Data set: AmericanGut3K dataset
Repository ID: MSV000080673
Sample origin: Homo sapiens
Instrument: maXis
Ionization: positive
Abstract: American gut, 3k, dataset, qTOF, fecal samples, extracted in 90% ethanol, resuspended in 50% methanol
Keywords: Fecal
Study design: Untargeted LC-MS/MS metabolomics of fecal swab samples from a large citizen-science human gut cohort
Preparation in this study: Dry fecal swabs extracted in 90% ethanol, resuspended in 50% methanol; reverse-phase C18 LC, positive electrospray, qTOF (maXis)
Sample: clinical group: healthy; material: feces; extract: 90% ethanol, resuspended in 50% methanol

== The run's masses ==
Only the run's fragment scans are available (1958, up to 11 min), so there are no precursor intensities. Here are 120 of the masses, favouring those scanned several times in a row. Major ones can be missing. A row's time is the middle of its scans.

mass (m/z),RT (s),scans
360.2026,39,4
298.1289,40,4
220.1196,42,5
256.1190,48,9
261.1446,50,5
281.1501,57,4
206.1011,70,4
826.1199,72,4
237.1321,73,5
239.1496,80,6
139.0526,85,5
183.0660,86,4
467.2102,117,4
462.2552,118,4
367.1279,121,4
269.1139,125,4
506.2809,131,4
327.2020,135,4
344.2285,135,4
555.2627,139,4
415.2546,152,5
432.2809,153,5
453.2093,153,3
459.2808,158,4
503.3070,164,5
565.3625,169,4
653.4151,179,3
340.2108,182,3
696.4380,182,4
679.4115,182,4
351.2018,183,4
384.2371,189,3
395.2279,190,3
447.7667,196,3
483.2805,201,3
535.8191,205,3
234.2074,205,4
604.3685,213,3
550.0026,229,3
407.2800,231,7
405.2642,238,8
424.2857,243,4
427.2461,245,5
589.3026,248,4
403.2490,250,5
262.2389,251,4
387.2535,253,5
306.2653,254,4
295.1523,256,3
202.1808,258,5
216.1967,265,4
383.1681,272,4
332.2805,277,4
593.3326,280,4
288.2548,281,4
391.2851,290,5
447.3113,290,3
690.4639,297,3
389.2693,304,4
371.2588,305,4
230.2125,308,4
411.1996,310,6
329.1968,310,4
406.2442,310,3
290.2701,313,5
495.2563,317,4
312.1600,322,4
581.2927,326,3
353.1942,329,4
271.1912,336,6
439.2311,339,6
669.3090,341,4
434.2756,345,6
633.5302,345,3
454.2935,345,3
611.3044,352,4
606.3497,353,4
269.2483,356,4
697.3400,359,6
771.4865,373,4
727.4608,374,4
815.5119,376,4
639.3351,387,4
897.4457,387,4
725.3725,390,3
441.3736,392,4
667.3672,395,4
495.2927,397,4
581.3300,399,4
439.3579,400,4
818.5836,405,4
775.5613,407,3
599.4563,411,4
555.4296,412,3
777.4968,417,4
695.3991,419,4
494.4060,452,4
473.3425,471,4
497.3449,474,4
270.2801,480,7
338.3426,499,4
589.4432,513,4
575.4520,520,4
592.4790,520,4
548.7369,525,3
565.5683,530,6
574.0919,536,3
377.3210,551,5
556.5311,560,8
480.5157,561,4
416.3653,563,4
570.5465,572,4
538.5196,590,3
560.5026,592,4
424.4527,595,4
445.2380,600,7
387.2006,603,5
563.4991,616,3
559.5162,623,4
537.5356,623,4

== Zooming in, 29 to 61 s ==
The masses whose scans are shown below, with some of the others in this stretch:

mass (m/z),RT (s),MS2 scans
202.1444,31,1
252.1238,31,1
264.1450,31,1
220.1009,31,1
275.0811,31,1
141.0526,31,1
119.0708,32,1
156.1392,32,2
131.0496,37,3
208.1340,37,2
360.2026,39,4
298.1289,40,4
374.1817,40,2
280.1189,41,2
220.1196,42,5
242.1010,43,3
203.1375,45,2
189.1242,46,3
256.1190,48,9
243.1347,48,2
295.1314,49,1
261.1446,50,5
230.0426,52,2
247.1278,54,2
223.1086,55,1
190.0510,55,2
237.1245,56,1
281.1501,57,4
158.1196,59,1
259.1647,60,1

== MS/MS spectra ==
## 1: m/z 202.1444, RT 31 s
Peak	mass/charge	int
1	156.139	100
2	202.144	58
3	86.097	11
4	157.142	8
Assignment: Likely formula C10H19NO3 ([M+H]+, ion C10H20NO3+). Class: Carboxylic acids and derivatives.
Ranked candidates for C10H19NO3 [M+H]+: 0.08 CC(=O)C(C)NC(CC(C)C)C(=O)O (in silico); 0.07 CCC(C)C(NC(C)C(C)=O)C(=O)O (in silico); 0.85 none of these
Fragment ions: m/z 86.097 C5H12N+; m/z 156.139 C9H18NO+ (loss of CH2O2); m/z 202.144 precursor

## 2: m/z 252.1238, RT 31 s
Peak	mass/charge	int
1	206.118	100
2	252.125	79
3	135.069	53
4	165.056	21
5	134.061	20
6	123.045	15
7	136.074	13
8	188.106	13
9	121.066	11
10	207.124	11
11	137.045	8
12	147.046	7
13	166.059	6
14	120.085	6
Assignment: Likely formula C13H17NO4 ([M+H]+, ion C13H18NO4+). Class: Carboxylic acids and derivatives.
Ranked candidates for C13H17NO4 [M+H]+: 0.17 CC(=O)C(C)NC(Cc1ccc(O)cc1)C(=O)O (in silico); 0.03 CC(C)(C=O)NC(Cc1ccc(O)cc1)C(=O)O (in silico); 0.80 none of these
Fragment ions: m/z 121.066 C8H9O+; m/z 123.045 C7H7O2+; m/z 134.061 C8H8NO+; m/z 135.069 C8H9NO+•; m/z 165.056 C9H9O3+ (loss of C4H9NO); m/z 206.118 C12H16NO2+ (loss of CH2O2); m/z 252.125 precursor

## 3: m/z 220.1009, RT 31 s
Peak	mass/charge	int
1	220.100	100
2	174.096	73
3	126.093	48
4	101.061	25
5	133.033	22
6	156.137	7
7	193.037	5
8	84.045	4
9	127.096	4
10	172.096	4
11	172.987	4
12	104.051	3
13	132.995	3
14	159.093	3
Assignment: Likely formula C9H17NO3S ([M+H]+, ion C9H18NO3S+).
Fragment ions: m/z 84.045 C4H6NO+; m/z 101.061 C5H9O2+; m/z 104.051 C7H6N+; m/z 132.995 C4H5O3S+ (loss of C5H13N); m/z 172.096 C8H14NO3+ (loss of CH4S); m/z 174.096 C8H16NOS+ (loss of CH2O2); m/z 220.100 precursor

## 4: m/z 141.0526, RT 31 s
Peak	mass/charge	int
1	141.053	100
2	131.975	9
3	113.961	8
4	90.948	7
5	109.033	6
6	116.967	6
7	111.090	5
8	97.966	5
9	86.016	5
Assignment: Ion formula probably C5H10NaO3+. Another ion of the same compound would help confirm this.

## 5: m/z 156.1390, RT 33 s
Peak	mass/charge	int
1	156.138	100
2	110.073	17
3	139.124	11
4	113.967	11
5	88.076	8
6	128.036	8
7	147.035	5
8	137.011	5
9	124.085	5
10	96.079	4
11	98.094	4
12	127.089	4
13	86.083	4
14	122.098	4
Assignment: Likely formula C9H17NO ([M+H]+, ion C9H18NO+).

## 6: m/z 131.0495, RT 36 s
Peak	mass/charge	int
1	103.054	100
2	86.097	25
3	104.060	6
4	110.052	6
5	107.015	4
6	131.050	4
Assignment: Mass differences fit CO to 103.054. By mass alone: 103.054 C8H7+.

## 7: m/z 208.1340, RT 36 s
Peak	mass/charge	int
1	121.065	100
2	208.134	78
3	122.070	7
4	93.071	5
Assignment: The ion is C12H18NO2+. A better scan would help confirm this.
Fragment ions: m/z 93.071 C7H9+; m/z 121.065 C8H9O+ (loss of C4H9NO); m/z 208.134 precursor

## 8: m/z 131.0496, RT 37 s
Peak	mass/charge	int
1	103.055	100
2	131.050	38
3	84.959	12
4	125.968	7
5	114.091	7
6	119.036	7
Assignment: The ion is C9H7O+.
Fragment ions: m/z 103.055 C8H7+ (loss of CO); m/z 131.050 precursor

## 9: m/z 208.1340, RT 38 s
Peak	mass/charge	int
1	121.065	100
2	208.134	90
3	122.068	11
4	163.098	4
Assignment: The ion is C12H18NO2+.
Fragment ions: m/z 121.065 C8H9O+ (loss of C4H9NO); m/z 208.134 precursor

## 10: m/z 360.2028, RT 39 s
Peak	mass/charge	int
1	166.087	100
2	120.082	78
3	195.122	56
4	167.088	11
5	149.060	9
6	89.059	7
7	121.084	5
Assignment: By mass alone: 120.082 C8H10N+, 89.059 C4H9O2+. Possible markers: 120.082 (phenylalanine immonium).

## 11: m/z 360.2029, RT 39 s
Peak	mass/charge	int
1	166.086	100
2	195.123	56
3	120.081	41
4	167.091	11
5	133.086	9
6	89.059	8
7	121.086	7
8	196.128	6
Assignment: Candidate ion formulas, none certain: C17H30NO7+ 0.68. Assuming C17H30NO7+: fragments: 195.123 C8H19O5+, 166.086 C9H12NO2+, 133.086 C6H13O3+, 89.059 C4H9O2+.

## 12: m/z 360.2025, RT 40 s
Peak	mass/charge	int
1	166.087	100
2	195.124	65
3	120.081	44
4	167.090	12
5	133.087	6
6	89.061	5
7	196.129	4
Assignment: By mass alone: 133.087 C6H13O3+, 120.081 C8H10N+. Possible markers: 120.081 (phenylalanine immonium).

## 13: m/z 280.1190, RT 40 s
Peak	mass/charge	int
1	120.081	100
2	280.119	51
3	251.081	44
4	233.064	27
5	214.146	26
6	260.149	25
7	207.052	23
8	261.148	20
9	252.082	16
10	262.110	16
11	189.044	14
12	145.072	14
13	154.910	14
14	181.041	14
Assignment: Ion formula probably C14H18NO5+. A better scan would help confirm this. Some main peaks are unassigned, so the spectrum may be mixed.

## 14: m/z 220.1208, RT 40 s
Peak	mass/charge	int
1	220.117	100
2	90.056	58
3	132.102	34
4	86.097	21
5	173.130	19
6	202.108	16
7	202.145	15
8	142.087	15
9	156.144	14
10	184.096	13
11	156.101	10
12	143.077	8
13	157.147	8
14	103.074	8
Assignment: By mass alone: 86.097 C5H12N+. Possible markers: 86.097 (leucine or isoleucine immonium).

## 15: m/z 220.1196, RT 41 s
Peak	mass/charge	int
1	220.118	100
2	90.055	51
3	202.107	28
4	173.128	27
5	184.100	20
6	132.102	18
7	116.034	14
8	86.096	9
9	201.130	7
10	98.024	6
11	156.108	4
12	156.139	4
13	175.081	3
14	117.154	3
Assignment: Ion formula probably C9H18NO5+. A better scan would help confirm this.
Ranked candidates for C9H17NO5 [M+H]+: 0.41 pantothenic acid, CC(C)(CO)C(O)C(=O)NCCC(=O)O; 0.59 none of these
Fragment ions: m/z 86.096 C5H12N+; m/z 90.055 C3H8NO2+; m/z 98.024 C4H4NO2+; m/z 116.034 C4H6NO3+; m/z 132.102 C6H14NO2+ (loss of C3H4O3); m/z 202.107 C9H16NO4+ (loss of H2O); m/z 220.118 precursor

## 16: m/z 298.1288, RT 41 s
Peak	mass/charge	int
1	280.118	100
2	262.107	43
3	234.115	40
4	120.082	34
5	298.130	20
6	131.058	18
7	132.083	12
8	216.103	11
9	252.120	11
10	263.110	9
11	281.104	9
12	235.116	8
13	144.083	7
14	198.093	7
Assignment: Likely formula C14H19NO6 ([M+H]+, ion C14H20NO6+). A better scan would help confirm this.
Fragment ions: m/z 120.082 C8H10N+; m/z 216.103 C13H14NO2+; m/z 262.107 C14H16NO4+ (loss of 2 H2O); m/z 280.118 C14H18NO5+ (loss of H2O); m/z 281.104 C14H17O6+ (loss of NH3); m/z 298.130 precursor

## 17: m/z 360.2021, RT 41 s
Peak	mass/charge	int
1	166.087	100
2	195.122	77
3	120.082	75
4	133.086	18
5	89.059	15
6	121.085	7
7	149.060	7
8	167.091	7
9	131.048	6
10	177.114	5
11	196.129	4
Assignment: Candidate ion formulas, none certain: C17H30NO7+ 0.71. Assuming C17H30NO7+: fragments: 195.122 C8H19O5+, 166.087 C9H12NO2+, 149.060 C9H9O2+, 133.086 C6H13O3+, 89.059 C4H9O2+.

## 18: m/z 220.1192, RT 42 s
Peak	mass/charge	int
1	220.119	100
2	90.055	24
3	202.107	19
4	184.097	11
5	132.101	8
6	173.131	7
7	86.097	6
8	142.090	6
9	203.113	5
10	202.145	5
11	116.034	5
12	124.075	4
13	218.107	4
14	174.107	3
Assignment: Tentatively pantothenic acid, CC(C)(CO)C(O)C(=O)NCCC(=O)O (C9H17NO5, [M+H]+). A better scan would help confirm this.
Ranked candidates for C9H17NO5 [M+H]+: 0.52 pantothenic acid, CC(C)(CO)C(O)C(=O)NCCC(=O)O; 0.05 Hyacinthacine c4, CC1C(O)C(O)C2C(O)C(O)C(CO)N12; 0.03 Hyacinthacine c2, OCC1CC(O)C2C(O)C(O)C(CO)N12; 0.40 none of these
Fragment ions: m/z 86.097 C5H12N+; m/z 90.055 C3H8NO2+; m/z 116.034 C4H6NO3+; m/z 124.075 C7H10NO+; m/z 184.097 C9H14NO3+ (loss of 2 H2O); m/z 202.107 C9H16NO4+ (loss of H2O); m/z 220.119 precursor

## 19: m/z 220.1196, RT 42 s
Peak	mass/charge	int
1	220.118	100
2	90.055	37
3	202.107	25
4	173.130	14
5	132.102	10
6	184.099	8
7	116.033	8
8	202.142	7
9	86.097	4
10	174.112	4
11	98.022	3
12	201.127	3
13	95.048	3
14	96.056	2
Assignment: Tentatively pantothenic acid, CC(C)(CO)C(O)C(=O)NCCC(=O)O (C9H17NO5, [M+H]+). A better scan would help confirm this.
Ranked candidates for C9H17NO5 [M+H]+: 0.59 pantothenic acid, CC(C)(CO)C(O)C(=O)NCCC(=O)O; 0.41 none of these
Fragment ions: m/z 86.097 C5H12N+; m/z 90.055 C3H8NO2+; m/z 132.102 C6H14NO2+ (loss of C3H4O3); m/z 202.107 C9H16NO4+ (loss of H2O); m/z 220.118 precursor

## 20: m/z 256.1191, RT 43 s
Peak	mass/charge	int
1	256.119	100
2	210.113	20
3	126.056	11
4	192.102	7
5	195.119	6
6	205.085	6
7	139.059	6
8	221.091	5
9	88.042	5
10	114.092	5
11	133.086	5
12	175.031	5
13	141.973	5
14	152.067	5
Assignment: The ion is C12H18NO5+. A better scan would help confirm this.

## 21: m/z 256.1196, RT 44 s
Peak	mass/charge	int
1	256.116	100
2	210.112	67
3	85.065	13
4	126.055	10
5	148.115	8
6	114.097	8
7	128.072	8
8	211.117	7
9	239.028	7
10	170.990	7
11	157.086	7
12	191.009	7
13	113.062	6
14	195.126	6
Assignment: By mass alone: 85.065 C5H9O+.

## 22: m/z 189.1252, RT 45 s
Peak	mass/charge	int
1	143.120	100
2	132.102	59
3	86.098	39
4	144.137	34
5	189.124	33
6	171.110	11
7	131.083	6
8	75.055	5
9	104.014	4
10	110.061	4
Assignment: Mass differences fit CH2O2 to 143.120. By mass alone: 86.098 C5H12N+. Possible markers: 86.098 (leucine or isoleucine immonium).

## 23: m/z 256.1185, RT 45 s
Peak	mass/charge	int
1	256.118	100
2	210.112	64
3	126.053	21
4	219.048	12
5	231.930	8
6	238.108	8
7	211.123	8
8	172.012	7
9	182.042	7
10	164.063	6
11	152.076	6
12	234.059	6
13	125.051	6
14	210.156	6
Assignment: The ion is C12H18NO5+. A better scan would help confirm this.

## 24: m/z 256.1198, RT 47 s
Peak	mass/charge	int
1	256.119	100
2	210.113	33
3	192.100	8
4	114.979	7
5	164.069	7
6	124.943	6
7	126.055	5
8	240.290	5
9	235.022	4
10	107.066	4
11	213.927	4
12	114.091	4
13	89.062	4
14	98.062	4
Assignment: Likely formula C12H17NO5 ([M+H]+, ion C12H18NO5+). A better scan would help confirm this.
Fragment ions: m/z 114.091 C6H12NO+; m/z 126.055 C6H8NO2+; m/z 210.113 C11H16NO3+ (loss of CH2O2); m/z 256.119 precursor

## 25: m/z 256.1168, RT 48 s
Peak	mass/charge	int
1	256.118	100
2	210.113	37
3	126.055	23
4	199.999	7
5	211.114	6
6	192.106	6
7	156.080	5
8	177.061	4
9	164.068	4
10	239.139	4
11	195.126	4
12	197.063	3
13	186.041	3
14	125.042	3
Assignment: Likely formula C12H17NO5 ([M+H]+, ion C12H18NO5+). A better scan would help confirm this.
Fragment ions: m/z 126.055 C6H8NO2+; m/z 186.041 C7H8NO5+ (loss of C5H10); m/z 210.113 C11H16NO3+ (loss of CH2O2); m/z 256.118 precursor

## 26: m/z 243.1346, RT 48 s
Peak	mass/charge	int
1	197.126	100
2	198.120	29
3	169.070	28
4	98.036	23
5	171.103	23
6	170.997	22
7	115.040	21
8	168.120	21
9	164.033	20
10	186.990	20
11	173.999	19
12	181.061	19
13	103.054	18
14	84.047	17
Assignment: The ion is C11H19N2O4+. A better scan would help confirm this.

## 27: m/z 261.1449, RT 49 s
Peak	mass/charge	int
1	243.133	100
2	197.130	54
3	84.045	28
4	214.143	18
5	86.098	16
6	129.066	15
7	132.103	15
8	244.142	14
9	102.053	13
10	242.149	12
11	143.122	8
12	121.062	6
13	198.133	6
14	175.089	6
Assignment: Likely formula C11H20N2O5 ([M+H]+, ion C11H21N2O5+).

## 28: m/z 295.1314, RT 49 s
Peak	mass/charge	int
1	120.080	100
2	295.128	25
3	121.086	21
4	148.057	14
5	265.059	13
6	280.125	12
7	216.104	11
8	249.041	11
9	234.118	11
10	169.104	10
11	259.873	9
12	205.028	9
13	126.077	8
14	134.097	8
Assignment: By mass alone: 134.097 C9H12N+.

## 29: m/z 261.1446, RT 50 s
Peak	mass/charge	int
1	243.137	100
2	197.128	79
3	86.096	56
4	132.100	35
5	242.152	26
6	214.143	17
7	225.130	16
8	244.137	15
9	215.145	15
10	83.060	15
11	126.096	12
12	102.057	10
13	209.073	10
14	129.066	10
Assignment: The ion is C11H21N2O5+. A better scan would help confirm this.

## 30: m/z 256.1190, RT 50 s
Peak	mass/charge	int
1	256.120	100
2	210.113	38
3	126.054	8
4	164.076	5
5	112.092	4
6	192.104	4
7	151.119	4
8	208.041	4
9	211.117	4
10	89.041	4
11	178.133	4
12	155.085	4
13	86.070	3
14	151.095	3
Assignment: Ion formula probably C12H18NO5+.
Fragment ions: m/z 126.054 C6H8NO2+; m/z 210.113 C11H16NO3+ (loss of CH2O2); m/z 256.120 precursor

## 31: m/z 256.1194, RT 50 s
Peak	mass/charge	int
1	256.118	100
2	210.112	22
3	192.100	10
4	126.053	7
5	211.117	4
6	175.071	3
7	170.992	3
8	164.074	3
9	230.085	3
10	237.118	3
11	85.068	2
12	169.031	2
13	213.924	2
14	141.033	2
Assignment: Likely formula C12H17NO5 ([M+H]+, ion C12H18NO5+). A better scan would help confirm this.
Fragment ions: m/z 210.112 C11H16NO3+ (loss of CH2O2); m/z 256.118 precursor

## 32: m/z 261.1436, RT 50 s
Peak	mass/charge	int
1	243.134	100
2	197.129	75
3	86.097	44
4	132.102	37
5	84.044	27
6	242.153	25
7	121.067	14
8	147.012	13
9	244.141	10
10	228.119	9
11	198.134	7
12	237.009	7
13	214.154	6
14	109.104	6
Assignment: Likely formula C11H20N2O5 ([M+H]+, ion C11H21N2O5+). Class: Carboxylic acids and derivatives. A better scan would help confirm this.
Ranked candidates for C11H20N2O5 [M+H]+: 0.26 gamma-Glutamylleucine, CC(C)CC(NC(=O)CCC(N)C(=O)O)C(=O)O; 0.06 Glu-Leu, CC(C)CC(NC(=O)C(N)CCC(=O)O)C(=O)O; 0.03 gamma-Glu-Ile, CCC(C)C(NC(=O)CCC(N)C(=O)O)C(=O)O; 0.65 none of these
Fragment ions: m/z 84.044 C4H6NO+; m/z 86.097 C5H12N+; m/z 132.102 C6H14NO2+; m/z 197.129 C10H17N2O2+ (loss of CH2O2 + H2O); m/z 243.134 C11H19N2O4+ (loss of H2O)

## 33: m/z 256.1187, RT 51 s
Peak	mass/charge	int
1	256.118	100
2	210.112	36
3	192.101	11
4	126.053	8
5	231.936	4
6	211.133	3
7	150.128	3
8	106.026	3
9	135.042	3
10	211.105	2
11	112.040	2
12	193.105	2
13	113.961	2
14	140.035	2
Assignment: Likely formula C12H17NO5 ([M+H]+, ion C12H18NO5+).
Fragment ions: m/z 112.040 C5H6NO2+; m/z 140.035 C6H6NO3+; m/z 150.128 C10H16N+; m/z 210.112 C11H16NO3+ (loss of CH2O2); m/z 256.118 precursor

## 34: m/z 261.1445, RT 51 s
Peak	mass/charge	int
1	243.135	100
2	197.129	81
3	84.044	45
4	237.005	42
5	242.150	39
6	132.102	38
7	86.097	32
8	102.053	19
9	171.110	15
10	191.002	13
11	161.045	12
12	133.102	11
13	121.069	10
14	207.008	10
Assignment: Likely formula C11H20N2O5 ([M+H]+, ion C11H21N2O5+). Class: Carboxylic acids and derivatives.
Ranked candidates for C11H20N2O5 [M+H]+: 0.17 Glu-Leu, CC(C)CC(NC(=O)C(N)CCC(=O)O)C(=O)O; 0.14 glutamylisoleucine, CCC(C)C(NC(=O)C(N)CCC(=O)O)C(=O)O; 0.05 gamma-Glutamylleucine, CC(C)CC(NC(=O)CCC(N)C(=O)O)C(=O)O; 0.64 none of these
Fragment ions: m/z 84.044 C4H6NO+; m/z 86.097 C5H12N+; m/z 132.102 C6H14NO2+; m/z 133.102 C10H13+; m/z 161.045 C6H9O5+; m/z 197.129 C10H17N2O2+ (loss of CH2O2 + H2O); m/z 243.135 C11H19N2O4+ (loss of H2O)

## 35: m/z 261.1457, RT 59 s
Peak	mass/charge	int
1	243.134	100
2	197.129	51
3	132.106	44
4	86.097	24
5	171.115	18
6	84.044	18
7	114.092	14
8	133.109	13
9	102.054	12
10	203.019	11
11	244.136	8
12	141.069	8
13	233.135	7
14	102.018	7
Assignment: Likely formula C11H20N2O5 ([M+H]+, ion C11H21N2O5+). Class: Carboxylic acids and derivatives. A better scan would help confirm this.
Ranked candidates for C11H20N2O5 [M+H]+: 0.26 gamma-Glutamylleucine, CC(C)CC(NC(=O)CCC(N)C(=O)O)C(=O)O; 0.06 Glu-Leu, CC(C)CC(NC(=O)C(N)CCC(=O)O)C(=O)O; 0.03 gamma-Glu-Ile, CCC(C)C(NC(=O)CCC(N)C(=O)O)C(=O)O; 0.65 none of these
Fragment ions: m/z 84.044 C4H6NO+; m/z 86.097 C5H12N+; m/z 114.092 C6H12NO+; m/z 197.129 C10H17N2O2+ (loss of CH2O2 + H2O); m/z 243.134 C11H19N2O4+ (loss of H2O)

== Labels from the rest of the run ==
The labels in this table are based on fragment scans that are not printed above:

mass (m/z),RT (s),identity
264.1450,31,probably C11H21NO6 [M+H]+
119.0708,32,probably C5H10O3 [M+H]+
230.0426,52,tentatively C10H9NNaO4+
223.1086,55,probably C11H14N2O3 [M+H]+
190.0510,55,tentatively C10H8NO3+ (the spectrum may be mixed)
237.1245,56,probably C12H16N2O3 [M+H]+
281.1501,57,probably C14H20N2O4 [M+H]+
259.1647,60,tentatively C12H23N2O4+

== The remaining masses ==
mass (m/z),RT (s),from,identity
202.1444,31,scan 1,probably C10H19NO3 [M+H]+
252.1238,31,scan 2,probably C13H17NO4 [M+H]+
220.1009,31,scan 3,probably C9H17NO3S [M+H]+
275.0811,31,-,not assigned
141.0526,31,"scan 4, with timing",probably [M+Na]+ of the molecule that gives 119.0708 (C5H10O3)
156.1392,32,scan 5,probably C9H17NO [M+H]+
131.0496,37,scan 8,C9H7O+
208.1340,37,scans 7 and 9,probably C12H18NO2+
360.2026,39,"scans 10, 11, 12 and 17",not assigned
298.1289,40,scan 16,probably C14H19NO6 [M+H]+
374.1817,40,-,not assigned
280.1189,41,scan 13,tentatively C14H18NO5+ (the spectrum may be mixed)
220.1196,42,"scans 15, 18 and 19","tentatively pantothenic acid, C9H17NO5 [M+H]+"
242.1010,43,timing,probably [M+Na]+ of the molecule that gives 220.1196 (tentatively pantothenic acid)
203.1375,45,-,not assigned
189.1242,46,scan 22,not assigned
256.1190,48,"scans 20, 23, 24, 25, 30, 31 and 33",probably C12H17NO5 [M+H]+
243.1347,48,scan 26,probably C11H19N2O4+
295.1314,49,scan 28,not assigned
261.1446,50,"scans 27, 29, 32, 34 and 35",probably C11H20N2O5 [M+H]+
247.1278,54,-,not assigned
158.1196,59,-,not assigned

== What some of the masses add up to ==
- At 32 s, 2 masses probably come from one molecule, C5H10O3: 119.0708 [M+H]+ and 141.0526 [M+Na]+.
- At 42 s, 2 masses probably come from one molecule, tentatively pantothenic acid (C9H17NO5): 220.1196 [M+H]+ and 242.1010 [M+Na]+.